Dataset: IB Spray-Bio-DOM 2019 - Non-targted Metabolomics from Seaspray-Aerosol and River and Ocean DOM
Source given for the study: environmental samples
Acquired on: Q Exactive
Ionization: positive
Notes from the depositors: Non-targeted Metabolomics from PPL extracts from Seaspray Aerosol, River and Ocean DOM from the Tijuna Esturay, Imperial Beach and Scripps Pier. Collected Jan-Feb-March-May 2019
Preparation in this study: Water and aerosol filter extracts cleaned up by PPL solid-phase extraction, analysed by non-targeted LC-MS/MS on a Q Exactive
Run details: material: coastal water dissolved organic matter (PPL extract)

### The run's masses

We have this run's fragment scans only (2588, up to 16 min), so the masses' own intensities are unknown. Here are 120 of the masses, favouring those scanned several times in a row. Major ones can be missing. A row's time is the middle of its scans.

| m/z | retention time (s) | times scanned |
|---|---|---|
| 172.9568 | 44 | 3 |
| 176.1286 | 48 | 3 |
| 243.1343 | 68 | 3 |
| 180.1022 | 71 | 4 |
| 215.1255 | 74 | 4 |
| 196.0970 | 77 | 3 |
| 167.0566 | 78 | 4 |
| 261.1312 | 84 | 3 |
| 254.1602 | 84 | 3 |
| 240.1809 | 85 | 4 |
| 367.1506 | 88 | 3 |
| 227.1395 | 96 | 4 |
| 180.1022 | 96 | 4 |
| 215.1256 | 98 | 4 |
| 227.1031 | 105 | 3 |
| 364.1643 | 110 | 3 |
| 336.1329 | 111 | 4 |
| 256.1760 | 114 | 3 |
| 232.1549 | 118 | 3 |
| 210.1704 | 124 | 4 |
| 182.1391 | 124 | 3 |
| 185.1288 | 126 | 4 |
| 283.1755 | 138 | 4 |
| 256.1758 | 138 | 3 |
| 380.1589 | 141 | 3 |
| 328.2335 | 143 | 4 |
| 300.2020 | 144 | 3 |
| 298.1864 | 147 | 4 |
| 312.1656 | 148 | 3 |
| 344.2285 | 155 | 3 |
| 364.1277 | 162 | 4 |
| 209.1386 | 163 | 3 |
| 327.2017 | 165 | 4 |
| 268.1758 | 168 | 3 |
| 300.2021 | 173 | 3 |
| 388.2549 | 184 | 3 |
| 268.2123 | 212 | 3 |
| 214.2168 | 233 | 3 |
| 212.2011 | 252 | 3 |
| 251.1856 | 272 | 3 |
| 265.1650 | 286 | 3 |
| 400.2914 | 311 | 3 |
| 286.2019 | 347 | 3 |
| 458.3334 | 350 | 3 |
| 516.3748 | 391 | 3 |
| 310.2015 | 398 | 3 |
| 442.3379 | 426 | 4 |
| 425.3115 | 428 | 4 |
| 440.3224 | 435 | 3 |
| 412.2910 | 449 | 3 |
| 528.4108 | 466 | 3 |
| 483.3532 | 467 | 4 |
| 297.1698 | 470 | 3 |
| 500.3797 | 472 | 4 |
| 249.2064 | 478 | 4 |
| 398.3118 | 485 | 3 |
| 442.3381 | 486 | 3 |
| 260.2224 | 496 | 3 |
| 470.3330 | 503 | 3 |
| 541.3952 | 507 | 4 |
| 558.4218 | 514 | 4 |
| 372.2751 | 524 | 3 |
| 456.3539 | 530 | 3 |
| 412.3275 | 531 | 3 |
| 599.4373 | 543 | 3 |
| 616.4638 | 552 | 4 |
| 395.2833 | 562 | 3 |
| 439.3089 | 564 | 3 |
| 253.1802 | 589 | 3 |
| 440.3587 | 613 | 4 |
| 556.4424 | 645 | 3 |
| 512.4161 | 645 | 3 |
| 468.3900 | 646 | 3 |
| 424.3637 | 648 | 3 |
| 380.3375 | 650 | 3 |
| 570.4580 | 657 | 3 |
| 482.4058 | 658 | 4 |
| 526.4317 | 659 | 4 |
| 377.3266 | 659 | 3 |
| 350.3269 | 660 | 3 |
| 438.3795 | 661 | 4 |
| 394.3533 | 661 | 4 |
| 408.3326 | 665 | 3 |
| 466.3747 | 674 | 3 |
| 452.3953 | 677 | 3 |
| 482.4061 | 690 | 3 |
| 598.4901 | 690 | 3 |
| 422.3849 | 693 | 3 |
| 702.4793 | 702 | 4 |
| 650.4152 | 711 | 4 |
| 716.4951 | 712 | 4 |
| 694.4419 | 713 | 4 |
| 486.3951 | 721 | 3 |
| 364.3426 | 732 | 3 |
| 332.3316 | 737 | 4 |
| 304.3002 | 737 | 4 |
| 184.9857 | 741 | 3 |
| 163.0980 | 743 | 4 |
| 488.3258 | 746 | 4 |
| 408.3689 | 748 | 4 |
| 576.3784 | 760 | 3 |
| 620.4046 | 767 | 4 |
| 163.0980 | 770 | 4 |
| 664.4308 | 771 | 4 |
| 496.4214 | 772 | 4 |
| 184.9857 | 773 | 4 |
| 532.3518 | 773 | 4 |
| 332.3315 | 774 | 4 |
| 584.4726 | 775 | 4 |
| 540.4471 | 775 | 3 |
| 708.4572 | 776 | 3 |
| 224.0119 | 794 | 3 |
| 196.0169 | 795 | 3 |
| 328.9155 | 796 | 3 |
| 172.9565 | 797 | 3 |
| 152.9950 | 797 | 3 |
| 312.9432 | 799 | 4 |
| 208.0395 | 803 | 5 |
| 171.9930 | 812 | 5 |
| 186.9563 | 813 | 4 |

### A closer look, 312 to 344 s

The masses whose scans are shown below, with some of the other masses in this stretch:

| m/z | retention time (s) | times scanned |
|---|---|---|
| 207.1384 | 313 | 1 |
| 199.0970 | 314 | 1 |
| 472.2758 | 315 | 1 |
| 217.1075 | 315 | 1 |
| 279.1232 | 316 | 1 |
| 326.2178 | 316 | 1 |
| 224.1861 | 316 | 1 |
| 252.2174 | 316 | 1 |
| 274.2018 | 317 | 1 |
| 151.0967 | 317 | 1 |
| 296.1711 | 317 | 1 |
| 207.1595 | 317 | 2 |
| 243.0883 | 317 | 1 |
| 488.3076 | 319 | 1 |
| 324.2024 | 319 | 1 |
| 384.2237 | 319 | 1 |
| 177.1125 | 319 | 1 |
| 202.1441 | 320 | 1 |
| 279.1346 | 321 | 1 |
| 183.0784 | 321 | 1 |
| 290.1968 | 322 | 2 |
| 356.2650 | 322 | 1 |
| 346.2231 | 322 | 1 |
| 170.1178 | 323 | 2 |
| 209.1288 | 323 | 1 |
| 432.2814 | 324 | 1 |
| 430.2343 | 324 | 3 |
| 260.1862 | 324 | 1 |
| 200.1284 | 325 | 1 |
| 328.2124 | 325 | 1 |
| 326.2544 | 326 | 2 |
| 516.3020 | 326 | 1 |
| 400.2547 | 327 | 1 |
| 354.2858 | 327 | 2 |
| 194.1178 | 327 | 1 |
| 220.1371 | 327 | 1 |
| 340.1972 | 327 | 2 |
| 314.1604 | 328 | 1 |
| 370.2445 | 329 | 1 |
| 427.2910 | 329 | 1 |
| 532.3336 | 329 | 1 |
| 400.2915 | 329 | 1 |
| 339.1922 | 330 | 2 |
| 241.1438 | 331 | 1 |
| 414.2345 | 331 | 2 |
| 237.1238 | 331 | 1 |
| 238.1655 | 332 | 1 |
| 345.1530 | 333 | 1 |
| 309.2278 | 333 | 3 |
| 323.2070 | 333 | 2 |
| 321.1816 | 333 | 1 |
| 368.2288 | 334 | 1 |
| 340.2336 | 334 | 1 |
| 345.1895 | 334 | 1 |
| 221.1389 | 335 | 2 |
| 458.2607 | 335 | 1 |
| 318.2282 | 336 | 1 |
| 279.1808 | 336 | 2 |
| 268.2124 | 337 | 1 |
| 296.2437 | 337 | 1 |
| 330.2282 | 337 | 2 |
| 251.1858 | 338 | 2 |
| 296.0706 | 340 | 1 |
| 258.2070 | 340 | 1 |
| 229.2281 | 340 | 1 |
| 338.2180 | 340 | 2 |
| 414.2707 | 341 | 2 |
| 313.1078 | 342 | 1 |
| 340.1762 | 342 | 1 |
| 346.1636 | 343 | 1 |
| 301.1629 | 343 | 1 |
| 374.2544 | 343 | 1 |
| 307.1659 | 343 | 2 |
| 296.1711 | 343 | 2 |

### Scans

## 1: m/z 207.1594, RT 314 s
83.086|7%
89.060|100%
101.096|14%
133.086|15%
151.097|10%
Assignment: Composition C10H23O4+; not identified further. Class: Organooxygen compounds.
Peaks: 83.086 C6H11+; 89.060 C4H9O2+; 101.096 C6H13O+; 133.086 C6H13O3+ (loss of C4H10O); 151.097 C6H15O4+ (loss of C4H8)

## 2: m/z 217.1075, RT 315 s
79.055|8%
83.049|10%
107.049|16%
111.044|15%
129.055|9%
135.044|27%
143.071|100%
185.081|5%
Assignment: C10H17O5+; most likely C10H16O5 as [M+H]+. No structure assigned.
Ranked candidates for C10H16O5 [M+H]+: methyl 2-[5-(2-methoxy-2-oxoethyl)oxolan-2-yl]acetate, COC(=O)CC1CCC(CC(=O)OC)O1 0.27; COC(=O)CCC1OC1CCC(=O)OC 0.04; not listed 0.69
Peaks: 79.055 C6H7+; 83.049 C5H7O+; 107.049 C7H7O+; 111.044 C6H7O2+; 129.055 C6H9O3+ (loss of C4H8O2); 135.044 C8H7O2+; 143.071 C7H11O3+ (loss of C3H6O2); 185.081 C9H13O4+ (loss of CH4O)

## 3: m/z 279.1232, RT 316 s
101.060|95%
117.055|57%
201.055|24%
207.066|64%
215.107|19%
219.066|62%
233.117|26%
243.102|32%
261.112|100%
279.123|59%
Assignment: Formula C15H18O5 ([M+H]+), rings plus double bonds: 7. No structure assigned.
Peaks: 101.060 C5H9O2+; 117.055 C5H9O3+; 201.055 C12H9O3+; 207.066 C11H11O4+ (loss of C4H8O); 215.107 C14H15O2+ (loss of CH2O2 + H2O); 219.066 C12H11O4+ (loss of C3H8O); 233.117 C14H17O3+ (loss of CH2O2); 243.102 C15H15O3+ (loss of 2 H2O); 261.112 C15H17O4+ (loss of H2O); 279.123 C15H19O5+ (precursor)

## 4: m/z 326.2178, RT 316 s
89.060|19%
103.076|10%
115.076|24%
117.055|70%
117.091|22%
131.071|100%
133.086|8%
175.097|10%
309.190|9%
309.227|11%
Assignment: C14H32NO7+; most likely C14H28O7 as [M+NH4]+. No structure assigned.
Peaks: 89.060 C4H9O2+; 103.076 C5H11O2+; 115.076 C6H11O2+; 117.055 C5H9O3+; 117.091 C6H13O2+; 131.071 C6H11O3+; 133.086 C6H13O3+; 175.097 C8H15O4+; 309.190 C14H29O7+ (loss of NH3)

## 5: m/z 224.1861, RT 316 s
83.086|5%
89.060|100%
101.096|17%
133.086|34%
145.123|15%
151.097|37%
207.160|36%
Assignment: C10H22O4, seen as [M+NH4]+; assigned to Triethylene glycol monobutyl ether, CCCCOCCOCCOCCO. Class: Organooxygen compounds.
Ranked candidates for C10H22O4 [M+NH4]+: Triethylene glycol monobutyl ether, CCCCOCCOCCOCCO 0.96; not listed 0.04
Peaks: 83.086 C6H11+; 89.060 C4H9O2+ (piece *CCOCCO); 101.096 C6H13O+ (piece *CCOCCCC); 145.123 C8H17O2+ (piece *CCOCCOCCCC); 151.097 C6H15O4+ (piece *OCCOCCOCCO); 207.160 C10H23O4+ (loss of NH3)

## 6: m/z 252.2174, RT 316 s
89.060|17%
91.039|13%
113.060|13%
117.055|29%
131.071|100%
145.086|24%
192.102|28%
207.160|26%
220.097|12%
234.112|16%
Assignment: C12H30NO4+; most likely C12H26O4 as [M+NH4]+. No structure assigned.
Peaks: 89.060 C4H9O2+; 91.039 C3H7O3+; 113.060 C6H9O2+; 117.055 C5H9O3+; 131.071 C6H11O3+; 207.160 C10H23O4+ (loss of C2H7N)

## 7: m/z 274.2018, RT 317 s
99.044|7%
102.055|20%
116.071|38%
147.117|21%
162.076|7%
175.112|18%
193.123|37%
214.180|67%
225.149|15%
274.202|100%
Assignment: Composition C14H28NO4+; not identified further.
Peaks: 99.044 C5H7O2+; 102.055 C4H8NO2+; 116.071 C5H10NO2+; 147.117 C11H15+; 162.076 C6H12NO4+; 175.112 C12H15O+; 193.123 C12H17O2+; 214.180 C12H24NO2+ (loss of C2H4O2); 225.149 C13H21O3+; 274.202 C14H28NO4+ (precursor)

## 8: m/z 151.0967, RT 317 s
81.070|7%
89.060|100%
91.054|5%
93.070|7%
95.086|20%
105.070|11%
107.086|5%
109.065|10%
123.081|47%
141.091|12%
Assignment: Composition C6H15O4+; not identified further. Class: Organooxygen compounds. May be an in-source fragment.
Peaks: 89.060 C4H9O2+ (loss of C2H6O2)

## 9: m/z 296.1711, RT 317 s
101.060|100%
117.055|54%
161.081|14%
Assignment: C12H26NO7+; most likely C12H22O7 as [M+NH4]+. No structure assigned.
Peaks: 101.060 C5H9O2+; 117.055 C5H9O3+; 161.081 C7H13O4+

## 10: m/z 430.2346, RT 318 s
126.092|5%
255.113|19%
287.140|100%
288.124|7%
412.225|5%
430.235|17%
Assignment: Composition C23H32N3O5+; not identified further.
Peaks: 126.092 C7H12NO+; 255.113 C15H15N2O2+; 287.140 C16H19N2O3+; 288.124 C16H18NO4+; 412.225 C23H30N3O4+ (loss of H2O); 430.235 C23H32N3O5+ (precursor)

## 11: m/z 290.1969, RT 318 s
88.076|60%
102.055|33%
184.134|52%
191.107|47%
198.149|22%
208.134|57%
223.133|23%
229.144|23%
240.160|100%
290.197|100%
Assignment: C14H28NO5+; most likely C14H27NO5 as [M+H]+. No structure assigned.
Peaks: 88.076 C4H10NO+; 102.055 C4H8NO2+; 184.134 C10H18NO2+; 191.107 C12H15O2+; 198.149 C11H20NO2+ (loss of C3H8O3); 208.134 C12H18NO2+; 223.133 C13H19O3+; 229.144 C12H21O4+ (loss of C2H7NO); 240.160 C13H22NO3+; 290.197 C14H28NO5+ (precursor)

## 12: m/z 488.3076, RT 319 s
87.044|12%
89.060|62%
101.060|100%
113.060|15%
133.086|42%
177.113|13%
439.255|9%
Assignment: C21H46NO11+; most likely C21H42O11 as [M+NH4]+. No structure assigned.
Peaks: 87.044 C4H7O2+; 89.060 C4H9O2+; 101.060 C5H9O2+; 113.060 C6H9O2+; 133.086 C6H13O3+; 177.113 C8H17O4+; 439.255 C20H39O10+

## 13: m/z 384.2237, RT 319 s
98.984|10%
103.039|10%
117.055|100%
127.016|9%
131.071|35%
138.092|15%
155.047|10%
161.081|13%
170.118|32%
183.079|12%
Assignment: Composition C16H34NO9+; not identified further. Class: Carboxylic acids and derivatives. This scan alone may not settle the call.
Peaks: 103.039 C4H7O3+; 117.055 C5H9O3+; 131.071 C6H11O3+; 161.081 C7H13O4+; 170.118 C9H16NO2+

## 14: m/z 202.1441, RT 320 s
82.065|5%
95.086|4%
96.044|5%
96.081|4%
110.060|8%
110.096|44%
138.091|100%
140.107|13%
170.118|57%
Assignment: C10H20NO3+; most likely C10H19NO3 as [M+H]+. No structure assigned.
Peaks: 82.065 C5H8N+; 95.086 C7H11+; 96.044 C5H6NO+; 96.081 C6H10N+; 110.060 C6H8NO+; 110.096 C7H12N+ (loss of C3H8O3); 138.091 C8H12NO+; 140.107 C8H14NO+ (loss of C2H6O2); 170.118 C9H16NO2+ (loss of CH4O)

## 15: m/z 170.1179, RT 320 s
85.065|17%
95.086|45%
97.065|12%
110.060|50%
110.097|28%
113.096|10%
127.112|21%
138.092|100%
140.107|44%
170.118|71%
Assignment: Composition C9H16NO2+; not identified further.
Peaks: 85.065 C5H9O+ (loss of C4H7NO); 95.086 C7H11+ (loss of C2H5NO2); 97.065 C6H9O+ (loss of C3H7NO); 110.060 C6H8NO+ (loss of C3H8O); 110.097 C7H12N+ (loss of C2H4O2); 113.096 C7H13O+ (loss of C2H3NO); 127.112 C8H15O+ (loss of HNCO); 138.092 C8H12NO+ (loss of CH4O); 140.107 C8H14NO+ (loss of CH2O); 170.118 C9H16NO2+ (precursor)

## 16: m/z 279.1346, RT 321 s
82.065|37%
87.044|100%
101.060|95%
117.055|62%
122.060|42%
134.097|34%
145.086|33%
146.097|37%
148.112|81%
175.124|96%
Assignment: Tentative composition C14H19N2O4+. Another ion of the same compound would help confirm this.
Peaks: 82.065 C5H8N+; 87.044 C4H7O2+; 101.060 C5H9O2+; 117.055 C5H9O3+; 122.060 C7H8NO+; 134.097 C9H12N+; 145.086 C7H13O3+; 146.097 C10H12N+; 148.112 C10H14N+; 175.124 C11H15N2+

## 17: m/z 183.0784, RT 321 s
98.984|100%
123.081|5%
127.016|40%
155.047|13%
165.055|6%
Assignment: C6H15O4P, seen as [M+H]+; assigned to Triethyl phosphate, CCOP(=O)(OCC)OCC. Class: Organic phosphoric acids and derivatives.
Ranked candidates for C6H15O4P [M+H]+: Triethyl phosphate, CCOP(=O)(OCC)OCC 0.97; not listed 0.03
Peaks: 98.984 H4O4P+ (loss of C6H12); 127.016 C2H8O4P+ (loss of C4H8); 155.047 C4H12O4P+ (loss of C2H4)

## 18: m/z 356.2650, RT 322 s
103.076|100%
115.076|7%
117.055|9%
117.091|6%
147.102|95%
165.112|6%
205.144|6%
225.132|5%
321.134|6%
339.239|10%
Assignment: C16H38NO7+; most likely C16H34O7 as [M+NH4]+. No structure assigned. Class: Organooxygen compounds.
Peaks: 103.076 C5H11O2+; 115.076 C6H11O2+; 117.055 C5H9O3+; 117.091 C6H13O2+; 147.102 C7H15O3+; 165.112 C7H17O4+; 339.239 C16H35O7+ (loss of NH3)

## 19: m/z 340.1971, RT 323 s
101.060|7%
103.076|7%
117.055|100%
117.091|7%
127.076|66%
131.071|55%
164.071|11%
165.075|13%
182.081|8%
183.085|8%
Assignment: C14H30NO8+; most likely C14H26O8 as [M+NH4]+. No structure assigned.
Peaks: 101.060 C5H9O2+; 103.076 C5H11O2+; 117.055 C5H9O3+; 117.091 C6H13O2+; 127.076 C7H11O2+; 131.071 C6H11O3+; 164.071 C9H10NO2+; 182.081 C9H12NO3+

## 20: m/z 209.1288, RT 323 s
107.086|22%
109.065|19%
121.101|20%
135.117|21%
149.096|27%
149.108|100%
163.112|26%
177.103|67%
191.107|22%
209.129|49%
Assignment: Composition C11H17N2O2+; not identified further.
Peaks: 107.086 C8H11+; 109.065 C7H9O+; 121.101 C9H13+ (loss of C2H4N2O2); 135.117 C10H15+ (loss of CH2N2O2); 149.096 C10H13O+ (loss of CH4N2O); 149.108 C9H13N2+ (loss of C2H4O2); 177.103 C10H13N2O+ (loss of CH4O); 209.129 C11H17N2O2+ (precursor)

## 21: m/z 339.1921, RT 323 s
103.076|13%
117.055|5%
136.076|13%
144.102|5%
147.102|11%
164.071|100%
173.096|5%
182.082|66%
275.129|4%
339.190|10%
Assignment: Ranked ion formulas (unconfirmed): C17H27N2O5+, score 0.55. Under C17H27N2O5+: fragment formulas: 275.129 C16H19O4+, 182.082 C9H12NO3+, 173.096 C12H13O+, 164.071 C9H10NO2+, 147.102 C7H15O3+, 144.102 C7H14NO2+, 136.076 C8H10NO+, 117.055 C5H9O3+, 103.076 C5H11O2+.

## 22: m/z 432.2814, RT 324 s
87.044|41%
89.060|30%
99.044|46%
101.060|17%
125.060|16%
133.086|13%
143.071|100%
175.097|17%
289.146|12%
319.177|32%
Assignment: [M+NH4]+ of C18H38O10; a weak lead is Nonaethylene glycol, OCCOCCOCCOCCOCCOCCOCCOCCOCCO or something close to it.
Ranked candidates for C18H38O10 [M+NH4]+: Nonaethylene glycol, OCCOCCOCCOCCOCCOCCOCCOCCOCCO 0.25; not listed 0.75
Peaks: 87.044 C4H7O2+; 89.060 C4H9O2+; 99.044 C5H7O2+; 101.060 C5H9O2+; 125.060 C7H9O2+; 133.086 C6H13O3+; 143.071 C7H11O3+; 175.097 C8H15O4+; 319.177 C15H27O7+

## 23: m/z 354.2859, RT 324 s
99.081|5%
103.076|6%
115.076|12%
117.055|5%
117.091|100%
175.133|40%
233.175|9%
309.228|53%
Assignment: C17H40NO6+; most likely C17H36O6 as [M+NH4]+. No structure assigned. Class: Organooxygen compounds.
Ranked candidates for C17H36O6 [M+NH4]+: CCOCC(C)OCC(C)OCC(C)OCC(C)OCC(C)O 0.43; CCOC(C)COC(C)COC(C)COC(C)COC(C)CO 0.11; CCOCCCOCCCOCCCOCCCOCCCO (in silico) 0.03; not listed 0.43
Peaks: 99.081 C6H11O+; 103.076 C5H11O2+; 115.076 C6H11O2+; 117.055 C5H9O3+; 117.091 C6H13O2+; 175.133 C9H19O3+; 309.228 C15H33O6+ (loss of C2H7N)

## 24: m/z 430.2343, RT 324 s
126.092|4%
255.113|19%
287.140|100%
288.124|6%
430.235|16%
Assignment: Composition C23H32N3O5+; not identified further.
Peaks: 126.092 C7H12NO+; 255.113 C15H15N2O2+; 287.140 C16H19N2O3+; 288.124 C16H18NO4+; 430.235 C23H32N3O5+ (precursor)

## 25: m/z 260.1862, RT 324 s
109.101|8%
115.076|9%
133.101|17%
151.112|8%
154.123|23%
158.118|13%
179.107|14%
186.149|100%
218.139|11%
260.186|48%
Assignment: Composition C13H26NO4+; not identified further.
Peaks: 109.101 C8H13+; 115.076 C6H11O2+; 133.101 C10H13+; 151.112 C10H15O+; 154.123 C9H16NO+; 158.118 C8H16NO2+; 179.107 C11H15O2+; 186.149 C10H20NO2+ (loss of C3H6O2); 218.139 C10H20NO4+ (loss of C3H6); 260.186 C13H26NO4+ (precursor)

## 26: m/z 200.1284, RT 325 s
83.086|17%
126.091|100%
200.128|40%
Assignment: C10H18NO3+; most likely C10H17NO3 as [M+H]+. No structure assigned.
Peaks: 83.086 C6H11+; 126.091 C7H12NO+ (loss of C3H6O2); 200.128 C10H18NO3+ (precursor)

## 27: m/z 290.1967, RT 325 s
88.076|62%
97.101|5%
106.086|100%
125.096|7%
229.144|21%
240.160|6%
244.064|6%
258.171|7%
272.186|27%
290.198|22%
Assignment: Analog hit: a known compound | O=C(CCCCCCCCCO)N(CCO)CCO | [M+H]+ | delta +13.9793 | +O -H2. That gives C14H27NO5 ([M+H]+). The formula is firmer than the structure.
Peaks: 88.076 C4H10NO+; 97.101 C7H13+; 106.086 C4H12NO2+; 125.096 C8H13O+; 229.144 C12H21O4+ (loss of C2H7NO); 272.186 C14H26NO4+ (loss of H2O); 290.198 C14H28NO5+ (precursor)

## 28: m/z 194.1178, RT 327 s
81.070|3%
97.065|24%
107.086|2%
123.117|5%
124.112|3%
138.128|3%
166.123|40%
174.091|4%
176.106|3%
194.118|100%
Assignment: Composition C11H16NO2+; not identified further.
Peaks: 81.070 C6H9+; 97.065 C6H9O+ (loss of C5H7NO); 107.086 C8H11+ (loss of C3H5NO2); 123.117 C9H15+ (loss of C2HNO2); 124.112 C8H14N+ (loss of C3H2O2); 138.128 C9H16N+ (loss of C2O2); 166.123 C10H16NO+ (loss of CO); 194.118 C11H16NO2+ (precursor)

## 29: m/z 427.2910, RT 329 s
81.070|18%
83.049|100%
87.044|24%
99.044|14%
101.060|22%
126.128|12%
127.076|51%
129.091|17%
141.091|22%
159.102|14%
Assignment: [M+H]+ of C20H42O9; a weak lead is CC(O)COCC(COCC(C)O)(COCC(C)O)COCC(C)OCC(C)O or something close to it.
Ranked candidates for C20H42O9 [M+H]+: CC(O)COCC(COCC(C)O)(COCC(C)O)COCC(C)OCC(C)O 0.44; CC(O)COCC(CO)(COCC(C)OCC(C)O)COCC(C)OCC(C)O 0.18; not listed 0.38
Peaks: 81.070 C6H9+; 83.049 C5H7O+; 87.044 C4H7O2+; 99.044 C5H7O2+; 101.060 C5H9O2+; 127.076 C7H11O2+; 129.091 C7H13O2+; 141.091 C8H13O2+; 159.102 C8H15O3+

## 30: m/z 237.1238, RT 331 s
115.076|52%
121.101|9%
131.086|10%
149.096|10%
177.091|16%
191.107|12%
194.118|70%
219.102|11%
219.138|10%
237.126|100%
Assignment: Precursor loses HNCO to 194.118. Ranked ion formulas (unconfirmed): C12H17N2O3+, score 0.62. The first would be C12H16N2O3 as [M+H]+. Under C12H17N2O3+: assigned ions: 194.118 C11H16NO2+, 177.091 C11H13O2+, 149.096 C10H13O+, 131.086 C10H11+, 121.101 C9H13+, 115.076 C6H11O2+.

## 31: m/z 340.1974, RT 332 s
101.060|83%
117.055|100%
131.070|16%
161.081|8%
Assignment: C14H30NO8+; most likely C14H26O8 as [M+NH4]+. No structure assigned.
Ranked candidates for C14H26O8 [M+NH4]+: COC(=O)COCCOCCOCCOCCOCC(C)=O (in silico) 0.13; COC(=O)CCOCCOCCOCCOCCC(=O)OC 0.03; O=CCCOCCOCCOCCOCCOCCC(=O)O 0.03; not listed 0.81
Peaks: 101.060 C5H9O2+; 117.055 C5H9O3+; 131.070 C6H11O3+; 161.081 C7H13O4+

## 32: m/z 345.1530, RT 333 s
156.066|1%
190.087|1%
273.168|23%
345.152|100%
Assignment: Tentative composition C14H26NaO8+.
Ranked candidates for C14H26O8 [M+Na]+: CCCCOCCOCCOCCOCCOC(=O)C(=O)O (in silico) 0.14; not listed 0.86
Peaks: 273.168 C12H26NaO5+ (loss of C2O3); 345.152 C14H26NaO8+ (precursor)

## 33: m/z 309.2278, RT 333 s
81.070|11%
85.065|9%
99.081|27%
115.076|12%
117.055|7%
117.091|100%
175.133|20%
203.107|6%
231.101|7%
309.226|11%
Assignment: C15H33O6+; most likely C15H32O6 as [M+H]+. No structure assigned.
Peaks: 81.070 C6H9+; 85.065 C5H9O+; 99.081 C6H11O+; 115.076 C6H11O2+; 117.055 C5H9O3+; 117.091 C6H13O2+; 175.133 C9H19O3+; 309.226 C15H33O6+ (precursor)

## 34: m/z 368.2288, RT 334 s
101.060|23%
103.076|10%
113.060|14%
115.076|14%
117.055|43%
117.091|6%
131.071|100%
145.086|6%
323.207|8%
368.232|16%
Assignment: C16H34NO8+; most likely C16H30O8 as [M+NH4]+. No structure assigned.
Peaks: 101.060 C5H9O2+; 103.076 C5H11O2+; 113.060 C6H9O2+; 115.076 C6H11O2+; 117.055 C5H9O3+; 117.091 C6H13O2+; 131.071 C6H11O3+; 145.086 C7H13O3+; 323.207 C15H31O7+ (loss of CH3NO); 368.232 C16H34NO8+ (precursor)

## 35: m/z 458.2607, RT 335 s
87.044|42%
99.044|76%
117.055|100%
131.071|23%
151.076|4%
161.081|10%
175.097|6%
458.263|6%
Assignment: C19H40NO11+; most likely C19H36O11 as [M+NH4]+. No structure assigned. Class: Carboxylic acids and derivatives.
Ranked candidates for C19H36O11 [M+NH4]+: COC(=O)CCOCCOCCOCCOCCOCCOCCOCCC(=O)O 0.22; COC(=O)CCOCCOCCOCCOCCOCCOCCOCC(=O)OC 0.14; not listed 0.64
Peaks: 87.044 C4H7O2+; 99.044 C5H7O2+; 117.055 C5H9O3+; 131.071 C6H11O3+; 151.076 C9H11O2+; 161.081 C7H13O4+; 175.097 C8H15O4+; 458.263 C19H40NO11+ (precursor)

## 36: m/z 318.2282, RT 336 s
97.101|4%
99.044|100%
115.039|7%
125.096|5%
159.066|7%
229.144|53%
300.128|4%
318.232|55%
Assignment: Ranked ion formulas (unconfirmed): C16H32NO5+, score 0.64. The first would be C16H31NO5 as [M+H]+. Under C16H32NO5+: fragments: 229.144 C12H21O4+, 159.066 C7H11O4+, 125.096 C8H13O+, 115.039 C5H7O3+, 99.044 C5H7O2+, 97.101 C7H13+.

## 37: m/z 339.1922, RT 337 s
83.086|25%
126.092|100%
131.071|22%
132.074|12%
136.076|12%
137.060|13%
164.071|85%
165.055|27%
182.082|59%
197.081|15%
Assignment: Formula only (level 4): C17H26N2O5, [M+H]+.
Peaks: 83.086 C6H11+; 126.092 C7H12NO+; 131.071 C6H11O3+; 136.076 C8H10NO+; 137.060 C8H9O2+; 164.071 C9H10NO2+; 165.055 C9H9O3+; 182.082 C9H12NO3+; 197.081 C10H13O4+

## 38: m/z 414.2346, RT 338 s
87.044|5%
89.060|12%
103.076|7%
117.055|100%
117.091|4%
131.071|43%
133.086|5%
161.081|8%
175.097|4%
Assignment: C17H36NO10+; most likely C17H32O10 as [M+NH4]+. No structure assigned. Class: Carboxylic acids and derivatives.
Ranked candidates for C17H32O10 [M+NH4]+: CCOC(=O)COCCOCCOCCOCCOCCOCC(=O)OC (in silico) 0.16; COC(=O)CCOCCOCCOCCOCCOCCOCCC(=O)O 0.03; not listed 0.81
Peaks: 87.044 C4H7O2+; 89.060 C4H9O2+; 103.076 C5H11O2+; 117.055 C5H9O3+; 117.091 C6H13O2+; 131.071 C6H11O3+; 133.086 C6H13O3+; 161.081 C7H13O4+; 175.097 C8H15O4+

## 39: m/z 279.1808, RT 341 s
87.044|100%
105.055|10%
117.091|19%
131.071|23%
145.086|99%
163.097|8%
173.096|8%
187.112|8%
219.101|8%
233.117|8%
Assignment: C13H27O6+; most likely C13H26O6 as [M+H]+. No structure assigned.
Peaks: 87.044 C4H7O2+; 105.055 C4H9O3+; 117.091 C6H13O2+; 131.071 C6H11O3+; 145.086 C7H13O3+; 163.097 C7H15O4+

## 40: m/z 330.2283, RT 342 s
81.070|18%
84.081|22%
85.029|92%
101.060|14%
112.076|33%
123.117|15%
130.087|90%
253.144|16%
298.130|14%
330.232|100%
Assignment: Lipid: CAR 10:1;O (C17H31NO5, [M+H]+).
Peaks: 81.070 C6H9+; 84.081 C5H10N+; 85.029 C4H5O2+; 101.060 C5H9O2+; 112.076 C6H10NO+; 123.117 C9H15+; 130.087 C6H12NO2+; 253.144 C14H21O4+

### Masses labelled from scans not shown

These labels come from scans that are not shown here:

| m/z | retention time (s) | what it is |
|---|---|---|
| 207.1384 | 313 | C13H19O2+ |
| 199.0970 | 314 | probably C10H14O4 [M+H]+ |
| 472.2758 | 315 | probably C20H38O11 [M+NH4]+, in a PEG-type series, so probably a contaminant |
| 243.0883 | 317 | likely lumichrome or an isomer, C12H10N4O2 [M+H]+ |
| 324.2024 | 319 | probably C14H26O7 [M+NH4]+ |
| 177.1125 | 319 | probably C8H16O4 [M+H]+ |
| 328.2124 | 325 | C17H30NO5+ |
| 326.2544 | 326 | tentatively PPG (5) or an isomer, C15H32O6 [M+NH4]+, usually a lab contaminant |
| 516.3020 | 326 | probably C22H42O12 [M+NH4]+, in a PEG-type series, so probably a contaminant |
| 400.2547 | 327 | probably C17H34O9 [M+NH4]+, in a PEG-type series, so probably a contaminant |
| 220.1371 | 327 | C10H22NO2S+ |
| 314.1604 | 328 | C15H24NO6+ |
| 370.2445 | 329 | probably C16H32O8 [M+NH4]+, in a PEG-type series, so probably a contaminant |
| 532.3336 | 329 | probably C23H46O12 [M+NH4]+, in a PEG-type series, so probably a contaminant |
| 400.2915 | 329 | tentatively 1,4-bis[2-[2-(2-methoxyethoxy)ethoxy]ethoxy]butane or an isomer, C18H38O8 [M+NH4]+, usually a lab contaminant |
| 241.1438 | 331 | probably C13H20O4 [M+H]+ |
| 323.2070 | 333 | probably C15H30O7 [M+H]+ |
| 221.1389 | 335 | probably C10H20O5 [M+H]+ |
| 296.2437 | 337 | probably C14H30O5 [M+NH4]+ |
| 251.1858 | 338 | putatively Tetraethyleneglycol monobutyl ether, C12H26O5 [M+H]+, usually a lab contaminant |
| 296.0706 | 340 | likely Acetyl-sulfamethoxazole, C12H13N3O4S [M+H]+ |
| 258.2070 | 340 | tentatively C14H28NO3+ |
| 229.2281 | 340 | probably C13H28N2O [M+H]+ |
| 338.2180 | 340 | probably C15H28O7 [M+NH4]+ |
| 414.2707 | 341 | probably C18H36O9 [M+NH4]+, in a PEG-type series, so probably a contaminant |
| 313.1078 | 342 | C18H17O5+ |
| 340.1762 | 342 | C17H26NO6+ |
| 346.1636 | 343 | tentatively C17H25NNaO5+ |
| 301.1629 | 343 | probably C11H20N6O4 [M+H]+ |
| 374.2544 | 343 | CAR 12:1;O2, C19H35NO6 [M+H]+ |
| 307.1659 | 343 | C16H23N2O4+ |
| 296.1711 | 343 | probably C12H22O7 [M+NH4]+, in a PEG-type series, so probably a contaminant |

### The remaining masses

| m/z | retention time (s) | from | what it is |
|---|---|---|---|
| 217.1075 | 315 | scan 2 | probably C10H16O5 [M+H]+ |
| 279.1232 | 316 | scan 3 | probably C15H18O5 [M+H]+ |
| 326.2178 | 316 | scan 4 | probably C14H28O7 [M+NH4]+, in a PEG-type series, so probably a contaminant |
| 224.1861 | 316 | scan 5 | Triethylene glycol monobutyl ether, C10H22O4 [M+NH4]+, usually a lab contaminant |
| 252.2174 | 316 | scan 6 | probably C12H26O4 [M+NH4]+ |
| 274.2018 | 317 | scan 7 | C14H28NO4+ |
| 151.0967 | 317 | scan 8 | C6H15O4+ |
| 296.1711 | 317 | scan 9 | probably C12H22O7 [M+NH4]+, in a PEG-type series, so probably a contaminant |
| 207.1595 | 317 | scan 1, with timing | probably [M+H]+ of the molecule that gives 224.1861 (Triethylene glycol monobutyl ether), usually a lab contaminant |
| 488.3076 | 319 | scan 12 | probably C21H42O11 [M+NH4]+, in a PEG-type series, so probably a contaminant |
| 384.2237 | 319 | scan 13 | probably C16H34NO9+, in a PEG-type series, so probably a contaminant |
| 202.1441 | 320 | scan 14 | probably C10H19NO3 [M+H]+ |
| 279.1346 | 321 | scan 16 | tentatively C14H19N2O4+ |
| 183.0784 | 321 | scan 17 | Triethyl phosphate, C6H15O4P [M+H]+, usually a lab contaminant |
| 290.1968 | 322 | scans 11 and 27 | probably C14H27NO5 [M+H]+ |
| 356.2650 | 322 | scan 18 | probably C16H34O7 [M+NH4]+, in a PEG-type series, so probably a contaminant |
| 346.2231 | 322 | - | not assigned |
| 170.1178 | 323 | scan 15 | C9H16NO2+ |
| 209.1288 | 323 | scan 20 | C11H17N2O2+ |
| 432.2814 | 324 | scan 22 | tentatively Nonaethylene glycol or an isomer, C18H38O10 [M+NH4]+, usually a lab contaminant |
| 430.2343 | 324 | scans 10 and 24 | C23H32N3O5+ |
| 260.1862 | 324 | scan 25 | C13H26NO4+ |
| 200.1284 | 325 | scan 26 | probably C10H17NO3 [M+H]+ |
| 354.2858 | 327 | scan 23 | probably C17H36O6 [M+NH4]+ |
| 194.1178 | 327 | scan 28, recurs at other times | C11H16NO2+ (perhaps background, or a peak's tail) |
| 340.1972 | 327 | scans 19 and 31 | probably C14H26O8 [M+NH4]+, in a PEG-type series, so probably a contaminant |
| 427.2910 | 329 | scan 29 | tentatively CC(O)COCC(COCC(C)O)(COCC(C)O)COCC(C)OCC(C)O or an isomer, C20H42O9 [M+H]+, usually a lab contaminant |
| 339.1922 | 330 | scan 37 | probably C17H26N2O5 [M+H]+ |
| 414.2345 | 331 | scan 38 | probably C17H32O10 [M+NH4]+, in a PEG-type series, so probably a contaminant |
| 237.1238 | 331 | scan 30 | not assigned |
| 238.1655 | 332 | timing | probably [M+NH4]+ of the molecule that gives 221.1389 (C10H20O5) |
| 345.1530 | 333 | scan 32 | tentatively C14H26NaO8+ |
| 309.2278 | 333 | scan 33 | probably C15H32O6 [M+H]+ |
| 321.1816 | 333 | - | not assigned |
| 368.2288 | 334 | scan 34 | probably C16H30O8 [M+NH4]+ |
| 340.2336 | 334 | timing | probably [M+NH4]+ of the molecule that gives 323.2070 (C15H30O7) |
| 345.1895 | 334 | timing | probably [M+Na]+ of the molecule that gives 323.2070 (C15H30O7) |
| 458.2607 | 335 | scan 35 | probably C19H36O11 [M+NH4]+, in a PEG-type series, so probably a contaminant |
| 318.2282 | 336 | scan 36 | not assigned |
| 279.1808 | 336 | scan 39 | probably C13H26O6 [M+H]+ |
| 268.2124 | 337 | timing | probably [M+NH4]+ of the molecule that gives 251.1858 (putatively Tetraethyleneglycol monobutyl ether), usually a lab contaminant |
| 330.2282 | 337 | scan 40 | CAR 10:1;O, C17H31NO5 [M+H]+ |

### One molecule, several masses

- At 316 s, 2 masses probably come from one molecule, Triethylene glycol monobutyl ether (C10H22O4), usually a lab contaminant: 224.1861 [M+NH4]+ and 207.1595 [M+H]+.
- At 333 s, 3 masses probably come from one molecule, C15H30O7: 323.2070 [M+H]+, 345.1895 [M+Na]+ and 340.2336 [M+NH4]+.
- At 335 s, 2 masses probably come from one molecule, C10H20O5: 221.1389 [M+H]+ and 238.1655 [M+NH4]+.
- At 338 s, 2 masses probably come from one molecule, putatively Tetraethyleneglycol monobutyl ether (C12H26O5), usually a lab contaminant: 251.1858 [M+H]+ and 268.2124 [M+NH4]+.